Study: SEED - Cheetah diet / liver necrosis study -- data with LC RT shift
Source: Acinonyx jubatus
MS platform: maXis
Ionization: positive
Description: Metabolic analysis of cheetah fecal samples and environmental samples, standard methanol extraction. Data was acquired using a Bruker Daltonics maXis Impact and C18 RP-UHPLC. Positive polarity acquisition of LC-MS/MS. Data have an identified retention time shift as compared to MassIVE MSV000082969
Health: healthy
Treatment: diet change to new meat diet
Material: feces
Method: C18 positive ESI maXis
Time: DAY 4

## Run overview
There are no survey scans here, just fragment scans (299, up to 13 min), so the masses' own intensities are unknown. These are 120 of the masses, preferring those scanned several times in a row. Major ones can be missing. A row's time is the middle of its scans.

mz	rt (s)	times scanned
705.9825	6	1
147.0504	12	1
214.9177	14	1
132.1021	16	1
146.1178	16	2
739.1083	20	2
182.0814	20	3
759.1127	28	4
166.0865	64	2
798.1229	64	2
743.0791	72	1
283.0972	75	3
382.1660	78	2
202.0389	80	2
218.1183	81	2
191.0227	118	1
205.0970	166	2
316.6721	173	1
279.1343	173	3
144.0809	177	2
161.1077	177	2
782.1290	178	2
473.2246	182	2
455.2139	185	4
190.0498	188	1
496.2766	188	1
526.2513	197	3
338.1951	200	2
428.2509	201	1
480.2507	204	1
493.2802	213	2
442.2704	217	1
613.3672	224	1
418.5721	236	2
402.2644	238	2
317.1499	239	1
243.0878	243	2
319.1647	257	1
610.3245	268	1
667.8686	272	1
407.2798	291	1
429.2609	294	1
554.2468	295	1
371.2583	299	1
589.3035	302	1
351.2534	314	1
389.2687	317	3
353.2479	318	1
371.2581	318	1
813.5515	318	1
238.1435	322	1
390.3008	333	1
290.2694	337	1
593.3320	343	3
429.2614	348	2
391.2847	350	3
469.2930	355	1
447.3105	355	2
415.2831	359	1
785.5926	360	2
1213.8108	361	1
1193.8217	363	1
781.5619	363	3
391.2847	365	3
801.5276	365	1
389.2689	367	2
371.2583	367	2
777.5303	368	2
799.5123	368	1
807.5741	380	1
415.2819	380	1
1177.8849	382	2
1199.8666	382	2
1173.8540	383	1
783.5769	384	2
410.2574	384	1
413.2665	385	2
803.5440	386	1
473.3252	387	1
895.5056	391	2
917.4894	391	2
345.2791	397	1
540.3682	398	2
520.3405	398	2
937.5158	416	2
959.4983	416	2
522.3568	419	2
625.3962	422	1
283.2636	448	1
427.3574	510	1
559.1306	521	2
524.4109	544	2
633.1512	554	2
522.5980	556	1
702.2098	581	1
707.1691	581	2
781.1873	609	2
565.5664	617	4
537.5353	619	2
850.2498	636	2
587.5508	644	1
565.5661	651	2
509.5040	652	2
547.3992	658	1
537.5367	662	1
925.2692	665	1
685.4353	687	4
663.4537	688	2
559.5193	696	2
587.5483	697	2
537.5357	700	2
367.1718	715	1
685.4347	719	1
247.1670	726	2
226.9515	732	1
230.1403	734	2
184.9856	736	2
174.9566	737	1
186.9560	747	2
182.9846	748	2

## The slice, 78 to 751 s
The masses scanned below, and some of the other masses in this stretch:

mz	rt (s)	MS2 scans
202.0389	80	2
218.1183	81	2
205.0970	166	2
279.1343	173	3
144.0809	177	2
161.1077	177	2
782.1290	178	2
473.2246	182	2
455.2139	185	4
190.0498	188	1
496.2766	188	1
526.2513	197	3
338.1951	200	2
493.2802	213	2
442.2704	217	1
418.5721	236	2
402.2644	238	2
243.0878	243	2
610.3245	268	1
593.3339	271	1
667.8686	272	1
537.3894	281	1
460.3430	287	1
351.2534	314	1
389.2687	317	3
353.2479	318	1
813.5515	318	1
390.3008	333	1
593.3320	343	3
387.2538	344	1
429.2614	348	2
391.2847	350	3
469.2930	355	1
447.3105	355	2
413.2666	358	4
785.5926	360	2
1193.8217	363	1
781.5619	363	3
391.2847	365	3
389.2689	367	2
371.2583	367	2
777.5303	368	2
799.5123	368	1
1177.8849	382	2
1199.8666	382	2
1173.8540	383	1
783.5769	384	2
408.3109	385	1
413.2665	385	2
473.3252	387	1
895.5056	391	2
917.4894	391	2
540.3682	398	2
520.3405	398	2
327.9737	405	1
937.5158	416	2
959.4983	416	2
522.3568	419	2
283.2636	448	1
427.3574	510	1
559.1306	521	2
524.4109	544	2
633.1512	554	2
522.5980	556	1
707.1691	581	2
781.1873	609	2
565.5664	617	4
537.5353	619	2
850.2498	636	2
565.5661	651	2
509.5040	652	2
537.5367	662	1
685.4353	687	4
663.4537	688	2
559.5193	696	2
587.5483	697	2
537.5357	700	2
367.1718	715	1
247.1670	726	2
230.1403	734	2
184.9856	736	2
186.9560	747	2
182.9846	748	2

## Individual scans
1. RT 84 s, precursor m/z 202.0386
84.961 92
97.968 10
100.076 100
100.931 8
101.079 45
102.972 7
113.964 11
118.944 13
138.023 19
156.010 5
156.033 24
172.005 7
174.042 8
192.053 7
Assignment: Losses from the precursor: CH2O2 to 156.033, CH2O2 + H2O to 138.023. No formula scored well. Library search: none.

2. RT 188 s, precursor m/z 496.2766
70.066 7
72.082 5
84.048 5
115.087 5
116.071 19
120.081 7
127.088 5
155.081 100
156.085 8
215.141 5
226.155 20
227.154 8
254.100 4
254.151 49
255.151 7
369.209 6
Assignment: By mass alone: 155.081 C7H11N2O2+, 120.081 C8H10N+, 116.071 C5H10NO2+. No formula scored well. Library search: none.

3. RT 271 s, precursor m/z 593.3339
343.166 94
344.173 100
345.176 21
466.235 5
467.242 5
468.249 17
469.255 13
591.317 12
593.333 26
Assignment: Likely formula C33H44N4O6 ([M+H]+, ion C33H45N4O6+). Confidence 0.88. Likely class: Tetrapyrroles and derivatives.
Annotated peaks: 593.333 C33H45N4O6+ precursor | 468.249 C26H34N3O5+ | 466.235 C26H32N3O5+ | 344.173 C19H24N2O4+• | 343.166 C19H23N2O4+
Chance of each structure for C33H44N4O6 [M+H]+: 0.12 CCC1=C(C)C(=O)NC1CC1=NC(=Cc2[nH]c(CC3NC(=O)C(CC)C3C)c(C)c2CCC(=O)O)C(CCC(=O)O)=C1C (in silico) | 0.04 CCC=C(C)C(Cc1[nH]c(C=C2N=C(CC3NC(=O)C(C)=C3CC)C(C)=C2CCC(=O)O)c(CCC(=O)O)c1C)NC=O | 0.84 not listed

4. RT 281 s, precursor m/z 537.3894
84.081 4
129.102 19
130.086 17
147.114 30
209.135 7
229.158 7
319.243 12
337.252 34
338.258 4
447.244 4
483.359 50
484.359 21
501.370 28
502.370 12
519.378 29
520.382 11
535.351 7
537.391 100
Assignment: Likely formula C30H52N2O6 ([M+H]+, ion C30H53N2O6+). Confidence 0.91. Likely class: Steroids and steroid derivatives. This scan alone may not settle the call.
Annotated peaks: 537.391 C30H53N2O6+ precursor | 519.378 C30H51N2O5+ (H2O lost) | 501.370 C30H49N2O4+ (2 H2O lost) | 483.359 C30H47N2O3+ (3 H2O lost) | 147.114 C6H15N2O2+ | 130.086 C6H12NO2+ | 129.102 C6H13N2O+ | 84.081 C5H10N+
Chance of each structure for C30H52N2O6 [M+H]+: 0.26 Lys-CA, CC(CCC(=O)NC(CCCCN)C(=O)O)C1CCC2C3C(O)CC4CC(O)CCC4(C)C3CC(O)C12C | 0.74 not listed

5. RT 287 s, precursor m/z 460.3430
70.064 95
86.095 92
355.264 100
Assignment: Tentative composition C28H46NO4+. Confidence 0.79.
Annotated peaks: 355.264 C24H35O2+ | 70.064 C4H8N+

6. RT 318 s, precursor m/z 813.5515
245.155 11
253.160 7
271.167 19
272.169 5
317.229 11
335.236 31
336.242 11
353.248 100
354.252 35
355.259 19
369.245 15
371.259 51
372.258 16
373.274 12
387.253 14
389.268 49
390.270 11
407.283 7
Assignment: Ion formula C48H77O10+; adduct and structure open.

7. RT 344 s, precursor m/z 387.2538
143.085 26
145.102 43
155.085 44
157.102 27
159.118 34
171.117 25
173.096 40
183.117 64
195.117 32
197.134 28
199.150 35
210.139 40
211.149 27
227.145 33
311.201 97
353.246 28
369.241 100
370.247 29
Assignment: Ion formula C24H35O4+; adduct and structure open. This scan alone may not settle the call. Confidence 0.98.
Annotated peaks: 311.201 C21H27O2+ (C3H8O2 lost) | 211.149 C16H19+ | 195.117 C15H15+ | 183.117 C14H15+ | 173.096 C12H13O+ | 171.117 C13H15+ | 159.118 C12H15+ | 157.102 C12H13+ | 155.085 C12H11+ | 145.102 C11H13+ | 143.085 C11H11+

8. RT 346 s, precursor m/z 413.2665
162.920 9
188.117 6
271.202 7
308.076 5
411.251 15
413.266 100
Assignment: Tentative composition C24H38NaO4+.

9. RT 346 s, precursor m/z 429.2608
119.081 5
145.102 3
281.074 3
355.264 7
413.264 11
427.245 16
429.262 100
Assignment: Tentative composition C24H38NaO5+.

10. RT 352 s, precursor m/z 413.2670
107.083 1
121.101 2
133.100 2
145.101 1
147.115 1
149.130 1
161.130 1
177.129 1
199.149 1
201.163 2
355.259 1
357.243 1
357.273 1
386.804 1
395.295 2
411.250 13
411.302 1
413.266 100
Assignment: Ion formula C24H38NaO4+; adduct and structure open. This scan alone may not settle the call.

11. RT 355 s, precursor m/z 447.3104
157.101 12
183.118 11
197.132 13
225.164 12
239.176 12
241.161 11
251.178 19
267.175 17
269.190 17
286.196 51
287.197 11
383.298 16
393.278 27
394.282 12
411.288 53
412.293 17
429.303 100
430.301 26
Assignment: Tentative composition C27H43O5+. This ion alone may not settle the call.

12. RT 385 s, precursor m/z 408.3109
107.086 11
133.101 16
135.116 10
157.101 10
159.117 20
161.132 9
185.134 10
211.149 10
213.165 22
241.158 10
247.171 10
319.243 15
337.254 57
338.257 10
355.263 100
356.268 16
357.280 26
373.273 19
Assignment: Tentatively 7alpha-hydroxy-3-oxo-5beta-cholan-24-oate, CC(CCC(=O)O)C1CCC2C3C(O)CC4CC(=O)CCC4(C)C3CCC12C or a related isomer (C24H38O4, [M+NH4]+). Confidence 0.66. Likely class: Steroids and steroid derivatives.
Annotated peaks: 373.273 C24H37O3+ (H2O + NH3 lost) | 355.263 C24H35O2+ (2 H2O + NH3 lost) | 337.254 C24H33O+ | 319.243 C24H31+ | 213.165 C16H21+ | 211.149 C16H19+ | 161.132 C12H17+ | 159.117 C12H15+ | 157.101 C12H13+ | 135.116 C10H15+ | 133.101 C10H13+ | 107.086 C8H11+
Chance of each structure for C24H38O4 [M+NH4]+: 0.40 7alpha-hydroxy-3-oxo-5beta-cholan-24-oate, CC(CCC(=O)O)C1CCC2C3C(O)CC4CC(=O)CCC4(C)C3CCC12C | 0.24 12alpha-hydroxy-3-oxo-5beta-cholan-24-oate, CC(CCC(=O)O)C1CCC2C3CCC4CC(=O)CCC4(C)C3CC(O)C12C | 0.06 3beta-Hydroxy-11-oxo-5beta-cholan-24-oic Acid, CC(CCC(=O)O)C1CCC2C3CCC4CC(O)CCC4(C)C3C(=O)CC12C | 0.05 CC(CCC(=O)O)C1CCC2C3CC(=O)C4CC(O)CCC4(C)C3CCC12C | 0.25 not listed

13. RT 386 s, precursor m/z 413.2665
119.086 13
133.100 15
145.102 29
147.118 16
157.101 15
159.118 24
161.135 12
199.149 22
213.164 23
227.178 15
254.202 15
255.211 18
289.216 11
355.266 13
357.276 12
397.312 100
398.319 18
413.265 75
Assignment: Elutes with scan 12, and the two masses fit one molecule, C24H38O4, as [M+NH4]+ there and [M+Na]+ here. So this ion is probably C24H38NaO4+.

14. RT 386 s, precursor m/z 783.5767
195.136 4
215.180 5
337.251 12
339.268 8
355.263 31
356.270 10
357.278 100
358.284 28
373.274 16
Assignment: Tentative composition C48H79O8+.

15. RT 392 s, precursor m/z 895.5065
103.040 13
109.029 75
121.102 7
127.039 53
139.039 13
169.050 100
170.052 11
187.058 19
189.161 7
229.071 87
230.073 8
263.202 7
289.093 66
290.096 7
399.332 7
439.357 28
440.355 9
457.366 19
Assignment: Likely formula C47H74O16 ([M+H]+, ion C47H75O16+). Confidence 0.80. Likely class: Prenol lipids.
Annotated peaks: 439.357 C30H47O2+ | 289.093 C12H17O8+ | 229.071 C10H13O6+ | 169.050 C8H9O4+ | 139.039 C7H7O3+ | 127.039 C6H7O3+ | 121.102 C9H13+ | 109.029 C6H5O2+

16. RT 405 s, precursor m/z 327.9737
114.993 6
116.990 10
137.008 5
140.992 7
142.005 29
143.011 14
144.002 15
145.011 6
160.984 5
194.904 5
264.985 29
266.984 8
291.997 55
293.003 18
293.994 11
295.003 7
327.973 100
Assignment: Likely formula C9H5Cl2F6NO ([M+H]+, ion C9H6Cl2F6NO+). Confidence 0.88.
Annotated peaks: 327.973 C9H6Cl2F6NO+ precursor | 291.997 C9H5ClF6NO+ (HCl lost) | 264.985 C8H4ClF6O+ (CH2ClN lost) | 144.002 C3H5ClF2NO+ | 142.005 C6H5ClNO+ | 140.992 C4H4ClF2O+ | 116.990 C5H3ClF+
Chance of each structure for C9H5Cl2F6NO [M+H]+: 0.48 2,5-dichloro-4-(1,1,2,3,3,3-hexafluoropropoxy)aniline, Nc1cc(Cl)c(OC(F)(F)C(F)C(F)(F)F)cc1Cl | 0.03 Nc1c(Cl)cc(OC(F)(F)C(F)C(F)(F)F)cc1Cl (in silico) | 0.49 not listed

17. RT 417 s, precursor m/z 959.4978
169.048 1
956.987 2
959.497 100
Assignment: Ion formula C49H76NaO17+; adduct and structure open. This ion alone may not settle the call.

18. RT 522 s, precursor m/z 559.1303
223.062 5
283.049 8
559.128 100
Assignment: Likely siloxane background ion. This scan alone may not settle the call. Confidence 0.93.

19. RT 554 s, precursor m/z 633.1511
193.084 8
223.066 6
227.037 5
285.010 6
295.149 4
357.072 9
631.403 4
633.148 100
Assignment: Likely siloxane background ion. This scan alone may not settle the call. Confidence 0.93.

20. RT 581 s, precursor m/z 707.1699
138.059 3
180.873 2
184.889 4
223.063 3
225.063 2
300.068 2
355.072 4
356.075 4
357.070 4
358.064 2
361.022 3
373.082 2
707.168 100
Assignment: Likely siloxane background ion. This scan alone may not settle the call. Confidence 0.93.

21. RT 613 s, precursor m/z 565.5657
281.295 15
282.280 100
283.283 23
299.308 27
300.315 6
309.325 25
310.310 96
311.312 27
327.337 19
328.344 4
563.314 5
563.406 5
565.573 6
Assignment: Likely N-[2-(hexadecanoylamino)ethyl]octadecanamide, CCCCCCCCCCCCCCCCCC(=O)NCCNC(=O)CCCCCCCCCCCCCCC or a close isomer (C36H72N2O2, [M+H]+). Confidence 0.73. Likely class: Fatty Acyls.
Annotated peaks: 565.573 C36H73N2O2+ precursor | 327.337 C20H43N2O+ | 310.310 C20H40NO+ | 282.280 C18H36NO+ | 281.295 C18H37N2+

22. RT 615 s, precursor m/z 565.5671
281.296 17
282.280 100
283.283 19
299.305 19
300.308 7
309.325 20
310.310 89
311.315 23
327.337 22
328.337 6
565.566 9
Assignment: Likely N-[2-(hexadecanoylamino)ethyl]octadecanamide, CCCCCCCCCCCCCCCCCC(=O)NCCNC(=O)CCCCCCCCCCCCCCC or a close isomer (C36H72N2O2, [M+H]+). Confidence 0.73. Likely class: Fatty Acyls.
Annotated peaks: 565.566 C36H73N2O2+ precursor | 327.337 C20H43N2O+ | 310.310 C20H40NO+ | 299.305 C18H39N2O+ | 282.280 C18H36NO+ | 281.296 C18H37N2+

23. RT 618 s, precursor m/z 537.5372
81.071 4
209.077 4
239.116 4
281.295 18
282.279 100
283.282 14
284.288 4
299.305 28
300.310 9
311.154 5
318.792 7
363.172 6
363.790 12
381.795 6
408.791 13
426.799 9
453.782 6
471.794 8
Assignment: Tentatively N-[2-(hexadecanoylamino)ethyl]hexadecanamide, CCCCCCCCCCCCCCCC(=O)NCCNC(=O)CCCCCCCCCCCCCCC or a related isomer (C34H68N2O2, [M+H]+). This scan alone may not settle the call. Confidence 0.56.
Annotated peaks: 282.279 C18H36NO+ | 281.295 C18H37N2+

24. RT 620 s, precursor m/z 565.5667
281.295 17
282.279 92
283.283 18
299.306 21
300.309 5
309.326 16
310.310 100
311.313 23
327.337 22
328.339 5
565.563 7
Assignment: Likely N-[2-(hexadecanoylamino)ethyl]octadecanamide, CCCCCCCCCCCCCCCCCC(=O)NCCNC(=O)CCCCCCCCCCCCCCC or a close isomer (C36H72N2O2, [M+H]+). Confidence 0.73. Likely class: Fatty Acyls.
Annotated peaks: 565.563 C36H73N2O2+ precursor | 327.337 C20H43N2O+ | 310.310 C20H40NO+ | 299.306 C18H39N2O+ | 282.279 C18H36NO+ | 281.295 C18H37N2+

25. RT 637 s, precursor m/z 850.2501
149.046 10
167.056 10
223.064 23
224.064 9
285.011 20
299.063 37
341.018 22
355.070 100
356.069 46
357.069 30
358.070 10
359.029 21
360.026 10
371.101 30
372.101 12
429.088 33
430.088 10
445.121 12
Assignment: Likely siloxane background ion. Confidence 0.95.

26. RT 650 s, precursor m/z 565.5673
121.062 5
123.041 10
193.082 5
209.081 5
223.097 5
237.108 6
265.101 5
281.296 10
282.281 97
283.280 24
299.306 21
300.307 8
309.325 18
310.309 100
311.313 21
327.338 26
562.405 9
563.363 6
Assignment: Ion formula C36H73N2O2+; adduct and structure open. This scan alone may not settle the call.

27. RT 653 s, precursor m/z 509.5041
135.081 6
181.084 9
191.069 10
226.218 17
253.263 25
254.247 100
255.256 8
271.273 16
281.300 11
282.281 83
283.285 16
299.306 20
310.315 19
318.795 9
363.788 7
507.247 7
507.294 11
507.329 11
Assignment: Ion formula C32H65N2O2+; adduct and structure open. This scan alone may not settle the call.

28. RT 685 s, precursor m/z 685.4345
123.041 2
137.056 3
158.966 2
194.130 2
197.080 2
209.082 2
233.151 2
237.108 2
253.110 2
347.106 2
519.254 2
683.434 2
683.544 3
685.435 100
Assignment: Tentative composition C42H63NaO4P+. This scan alone may not settle the call.

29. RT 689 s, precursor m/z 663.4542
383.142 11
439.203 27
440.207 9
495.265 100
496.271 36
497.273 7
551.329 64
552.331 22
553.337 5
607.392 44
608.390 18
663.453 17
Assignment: C42H63O4P, seen as [M+H]+. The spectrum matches Tris(2,4-di-tert-butylphenyl)phosphate, CC(C)(C)c1ccc(OP(=O)(Oc2ccc(C(C)(C)C)cc2C(C)(C)C)Oc2ccc(C(C)(C)C)cc2C(C)(C)C)c(C(C)(C)C)c1 (MSI level 2). Belongs to Organic phosphoric acids and derivatives.
Annotated peaks: 663.453 C42H64O4P+ precursor | 607.392 C38H56O4P+ (C4H8 lost) | 551.329 C34H48O4P+ | 495.265 C30H40O4P+ | 439.203 C26H32O4P+ | 383.142 C22H24O4P+

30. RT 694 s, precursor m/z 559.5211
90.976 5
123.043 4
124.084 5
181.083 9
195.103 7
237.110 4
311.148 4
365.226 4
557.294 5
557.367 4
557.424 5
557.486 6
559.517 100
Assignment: Likely inorganic or metal-containing ion. This scan alone may not settle the call. Confidence 0.76.

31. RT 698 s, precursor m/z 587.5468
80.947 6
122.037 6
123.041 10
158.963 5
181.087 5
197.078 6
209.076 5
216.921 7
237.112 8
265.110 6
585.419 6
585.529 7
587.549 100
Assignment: Likely inorganic or metal-containing ion. This scan alone may not settle the call. Confidence 0.77.

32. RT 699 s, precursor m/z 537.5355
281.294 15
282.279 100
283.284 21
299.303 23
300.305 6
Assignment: Tentatively N-[2-(hexadecanoylamino)ethyl]hexadecanamide, CCCCCCCCCCCCCCCC(=O)NCCNC(=O)CCCCCCCCCCCCCCC or a related isomer (C34H68N2O2, [M+H]+). Confidence 0.64. Likely class: Fatty Acyls.
Annotated peaks: 282.279 C18H36NO+

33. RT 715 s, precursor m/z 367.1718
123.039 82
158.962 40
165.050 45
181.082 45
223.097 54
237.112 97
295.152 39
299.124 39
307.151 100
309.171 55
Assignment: Tentative composition C17H28NaO7+. This scan alone may not settle the call.

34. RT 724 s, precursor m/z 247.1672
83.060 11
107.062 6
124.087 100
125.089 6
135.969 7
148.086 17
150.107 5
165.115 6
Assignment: Tentative composition C12H19N6+. This ion alone may not settle the call. Confidence 0.61.
Annotated peaks: 124.087 C6H10N3+ | 83.060 C4H7N2+

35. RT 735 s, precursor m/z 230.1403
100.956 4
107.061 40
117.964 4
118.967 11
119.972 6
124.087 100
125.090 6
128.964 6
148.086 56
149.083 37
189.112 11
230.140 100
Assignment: Tentative composition C12H16N5+. This scan alone may not settle the call. Confidence 0.88.
Annotated peaks: 230.140 C12H16N5+ precursor | 149.083 C7H9N4+ (C5H7N lost) | 124.087 C6H10N3+ | 107.061 C6H7N2+

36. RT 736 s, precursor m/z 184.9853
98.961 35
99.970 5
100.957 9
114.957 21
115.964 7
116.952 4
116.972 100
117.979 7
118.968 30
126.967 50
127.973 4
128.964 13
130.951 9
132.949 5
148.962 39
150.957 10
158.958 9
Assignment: Likely inorganic or metal-containing ion. Confidence 0.80.

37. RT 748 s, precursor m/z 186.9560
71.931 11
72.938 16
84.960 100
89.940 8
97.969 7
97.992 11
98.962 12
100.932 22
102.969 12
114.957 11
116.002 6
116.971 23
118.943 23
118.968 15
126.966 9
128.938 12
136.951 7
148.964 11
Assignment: Likely inorganic or metal-containing ion. Confidence 0.80.

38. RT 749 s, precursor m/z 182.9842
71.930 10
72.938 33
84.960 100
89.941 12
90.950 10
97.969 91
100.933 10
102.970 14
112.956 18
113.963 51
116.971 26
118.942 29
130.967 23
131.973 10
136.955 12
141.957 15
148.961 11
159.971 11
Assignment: Likely inorganic or metal-containing ion. Confidence 0.80.

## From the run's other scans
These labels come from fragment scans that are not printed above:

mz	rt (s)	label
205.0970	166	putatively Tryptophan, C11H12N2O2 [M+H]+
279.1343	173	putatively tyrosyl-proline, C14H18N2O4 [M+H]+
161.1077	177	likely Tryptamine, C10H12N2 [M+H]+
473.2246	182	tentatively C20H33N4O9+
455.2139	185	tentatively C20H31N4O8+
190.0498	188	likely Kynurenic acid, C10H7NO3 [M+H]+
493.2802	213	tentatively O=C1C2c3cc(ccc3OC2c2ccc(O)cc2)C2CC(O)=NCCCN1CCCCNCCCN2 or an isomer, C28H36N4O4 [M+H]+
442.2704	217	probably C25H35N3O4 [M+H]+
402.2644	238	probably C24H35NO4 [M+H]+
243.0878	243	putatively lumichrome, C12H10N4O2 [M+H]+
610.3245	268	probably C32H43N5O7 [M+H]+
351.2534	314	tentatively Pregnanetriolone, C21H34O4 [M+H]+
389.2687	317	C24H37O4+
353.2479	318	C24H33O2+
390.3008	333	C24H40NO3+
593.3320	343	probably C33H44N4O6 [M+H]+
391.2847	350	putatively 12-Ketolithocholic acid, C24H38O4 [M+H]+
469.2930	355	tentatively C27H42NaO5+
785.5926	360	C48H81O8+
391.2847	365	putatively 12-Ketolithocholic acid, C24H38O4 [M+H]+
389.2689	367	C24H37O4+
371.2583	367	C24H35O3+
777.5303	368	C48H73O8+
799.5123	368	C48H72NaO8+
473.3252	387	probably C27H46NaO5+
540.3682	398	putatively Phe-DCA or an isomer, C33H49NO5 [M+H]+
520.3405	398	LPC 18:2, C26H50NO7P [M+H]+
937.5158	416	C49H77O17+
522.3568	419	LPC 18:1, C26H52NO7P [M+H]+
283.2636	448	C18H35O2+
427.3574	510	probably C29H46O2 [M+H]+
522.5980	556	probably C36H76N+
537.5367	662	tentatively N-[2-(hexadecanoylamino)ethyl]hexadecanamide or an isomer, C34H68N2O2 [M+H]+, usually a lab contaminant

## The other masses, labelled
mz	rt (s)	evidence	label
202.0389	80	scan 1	no label
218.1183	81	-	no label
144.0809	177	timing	probably [M+H-NH3]+ of the molecule that gives 161.1077 (likely Tryptamine)
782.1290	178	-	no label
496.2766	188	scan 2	no label
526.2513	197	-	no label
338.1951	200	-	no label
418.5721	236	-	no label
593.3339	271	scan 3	probably C33H44N4O6 [M+H]+
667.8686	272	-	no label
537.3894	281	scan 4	probably C30H52N2O6 [M+H]+
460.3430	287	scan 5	tentatively C28H46NO4+
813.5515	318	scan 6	probably C48H77O10+
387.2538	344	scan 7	probably C24H35O4+
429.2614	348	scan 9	tentatively C24H38NaO5+
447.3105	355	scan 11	tentatively C27H43O5+
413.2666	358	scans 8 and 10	tentatively C24H38NaO4+
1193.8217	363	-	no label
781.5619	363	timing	probably [2M+H]+ of the molecule that gives 391.2847 (putatively 12-Ketolithocholic acid)
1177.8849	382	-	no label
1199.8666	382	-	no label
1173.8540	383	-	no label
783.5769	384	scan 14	tentatively C48H79O8+
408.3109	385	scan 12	tentatively 7alpha-hydroxy-3-oxo-5beta-cholan-24-oate or an isomer, C24H38O4 [M+NH4]+
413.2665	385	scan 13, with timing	probably [M+Na]+ of the molecule that gives 408.3109 (tentatively 7alpha-hydroxy-3-oxo-5beta-cholan-24-oate or an isomer)
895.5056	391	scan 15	probably C47H74O16 [M+H]+
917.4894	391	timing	probably [M+Na]+ of the molecule that gives 895.5056 (C47H74O16)
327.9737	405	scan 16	probably C9H5Cl2F6NO [M+H]+
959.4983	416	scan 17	probably C49H76NaO17+
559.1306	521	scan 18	probably a siloxane background ion
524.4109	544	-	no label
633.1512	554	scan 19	probably a siloxane background ion
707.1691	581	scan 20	probably a siloxane background ion
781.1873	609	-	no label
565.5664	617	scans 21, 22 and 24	likely N-[2-(hexadecanoylamino)ethyl]octadecanamide or an isomer, C36H72N2O2 [M+H]+, usually a lab contaminant
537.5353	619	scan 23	tentatively N-[2-(hexadecanoylamino)ethyl]hexadecanamide or an isomer, C34H68N2O2 [M+H]+, usually a lab contaminant
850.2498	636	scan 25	probably a siloxane background ion
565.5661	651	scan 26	probably C36H73N2O2+
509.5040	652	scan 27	probably C32H65N2O2+
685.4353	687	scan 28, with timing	probably [M+Na]+ of the molecule that gives 663.4537 (putatively Tris(2,4-di-tert-butylphenyl)phosphate), usually a lab contaminant
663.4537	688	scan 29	putatively Tris(2,4-di-tert-butylphenyl)phosphate, C42H63O4P [M+H]+, usually a lab contaminant
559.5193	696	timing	probably [M+Na]+ of the molecule that gives 537.5357 (tentatively N-[2-(hexadecanoylamino)ethyl]hexadecanamide or an isomer), usually a lab contaminant
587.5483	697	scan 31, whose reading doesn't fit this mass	no label
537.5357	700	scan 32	tentatively N-[2-(hexadecanoylamino)ethyl]hexadecanamide or an isomer, C34H68N2O2 [M+H]+, usually a lab contaminant
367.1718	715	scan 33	tentatively C17H28NaO7+
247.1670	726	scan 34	tentatively C12H19N6+
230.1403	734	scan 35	tentatively C12H16N5+
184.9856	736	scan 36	probably an inorganic or metal-containing ion
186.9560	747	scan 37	probably an inorganic or metal-containing ion
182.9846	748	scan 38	probably an inorganic or metal-containing ion

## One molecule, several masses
- At 177 s, 2 masses probably come from one molecule, likely Tryptamine (C10H12N2): 161.1077 [M+H]+ and 144.0809 [M+H-NH3]+.
- At 365 s, 2 masses probably come from one molecule, putatively 12-Ketolithocholic acid (C24H38O4): 391.2847 [M+H]+ and 781.5619 [2M+H]+.
- At 385 s, 2 masses probably come from one molecule, tentatively 7alpha-hydroxy-3-oxo-5beta-cholan-24-oate or an isomer (C24H38O4): 408.3109 [M+NH4]+ and 413.2665 [M+Na]+.
- At 391 s, 2 masses probably come from one molecule, C47H74O16: 895.5056 [M+H]+ and 917.4894 [M+Na]+.
- At 688 s, 2 masses probably come from one molecule, putatively Tris(2,4-di-tert-butylphenyl)phosphate (C42H63O4P), usually a lab contaminant: 663.4537 [M+H]+ and 685.4353 [M+Na]+.
- At 700 s, 2 masses probably come from one molecule, tentatively N-[2-(hexadecanoylamino)ethyl]hexadecanamide or an isomer (C34H68N2O2), usually a lab contaminant: 537.5357 [M+H]+ and 559.5193 [M+Na]+.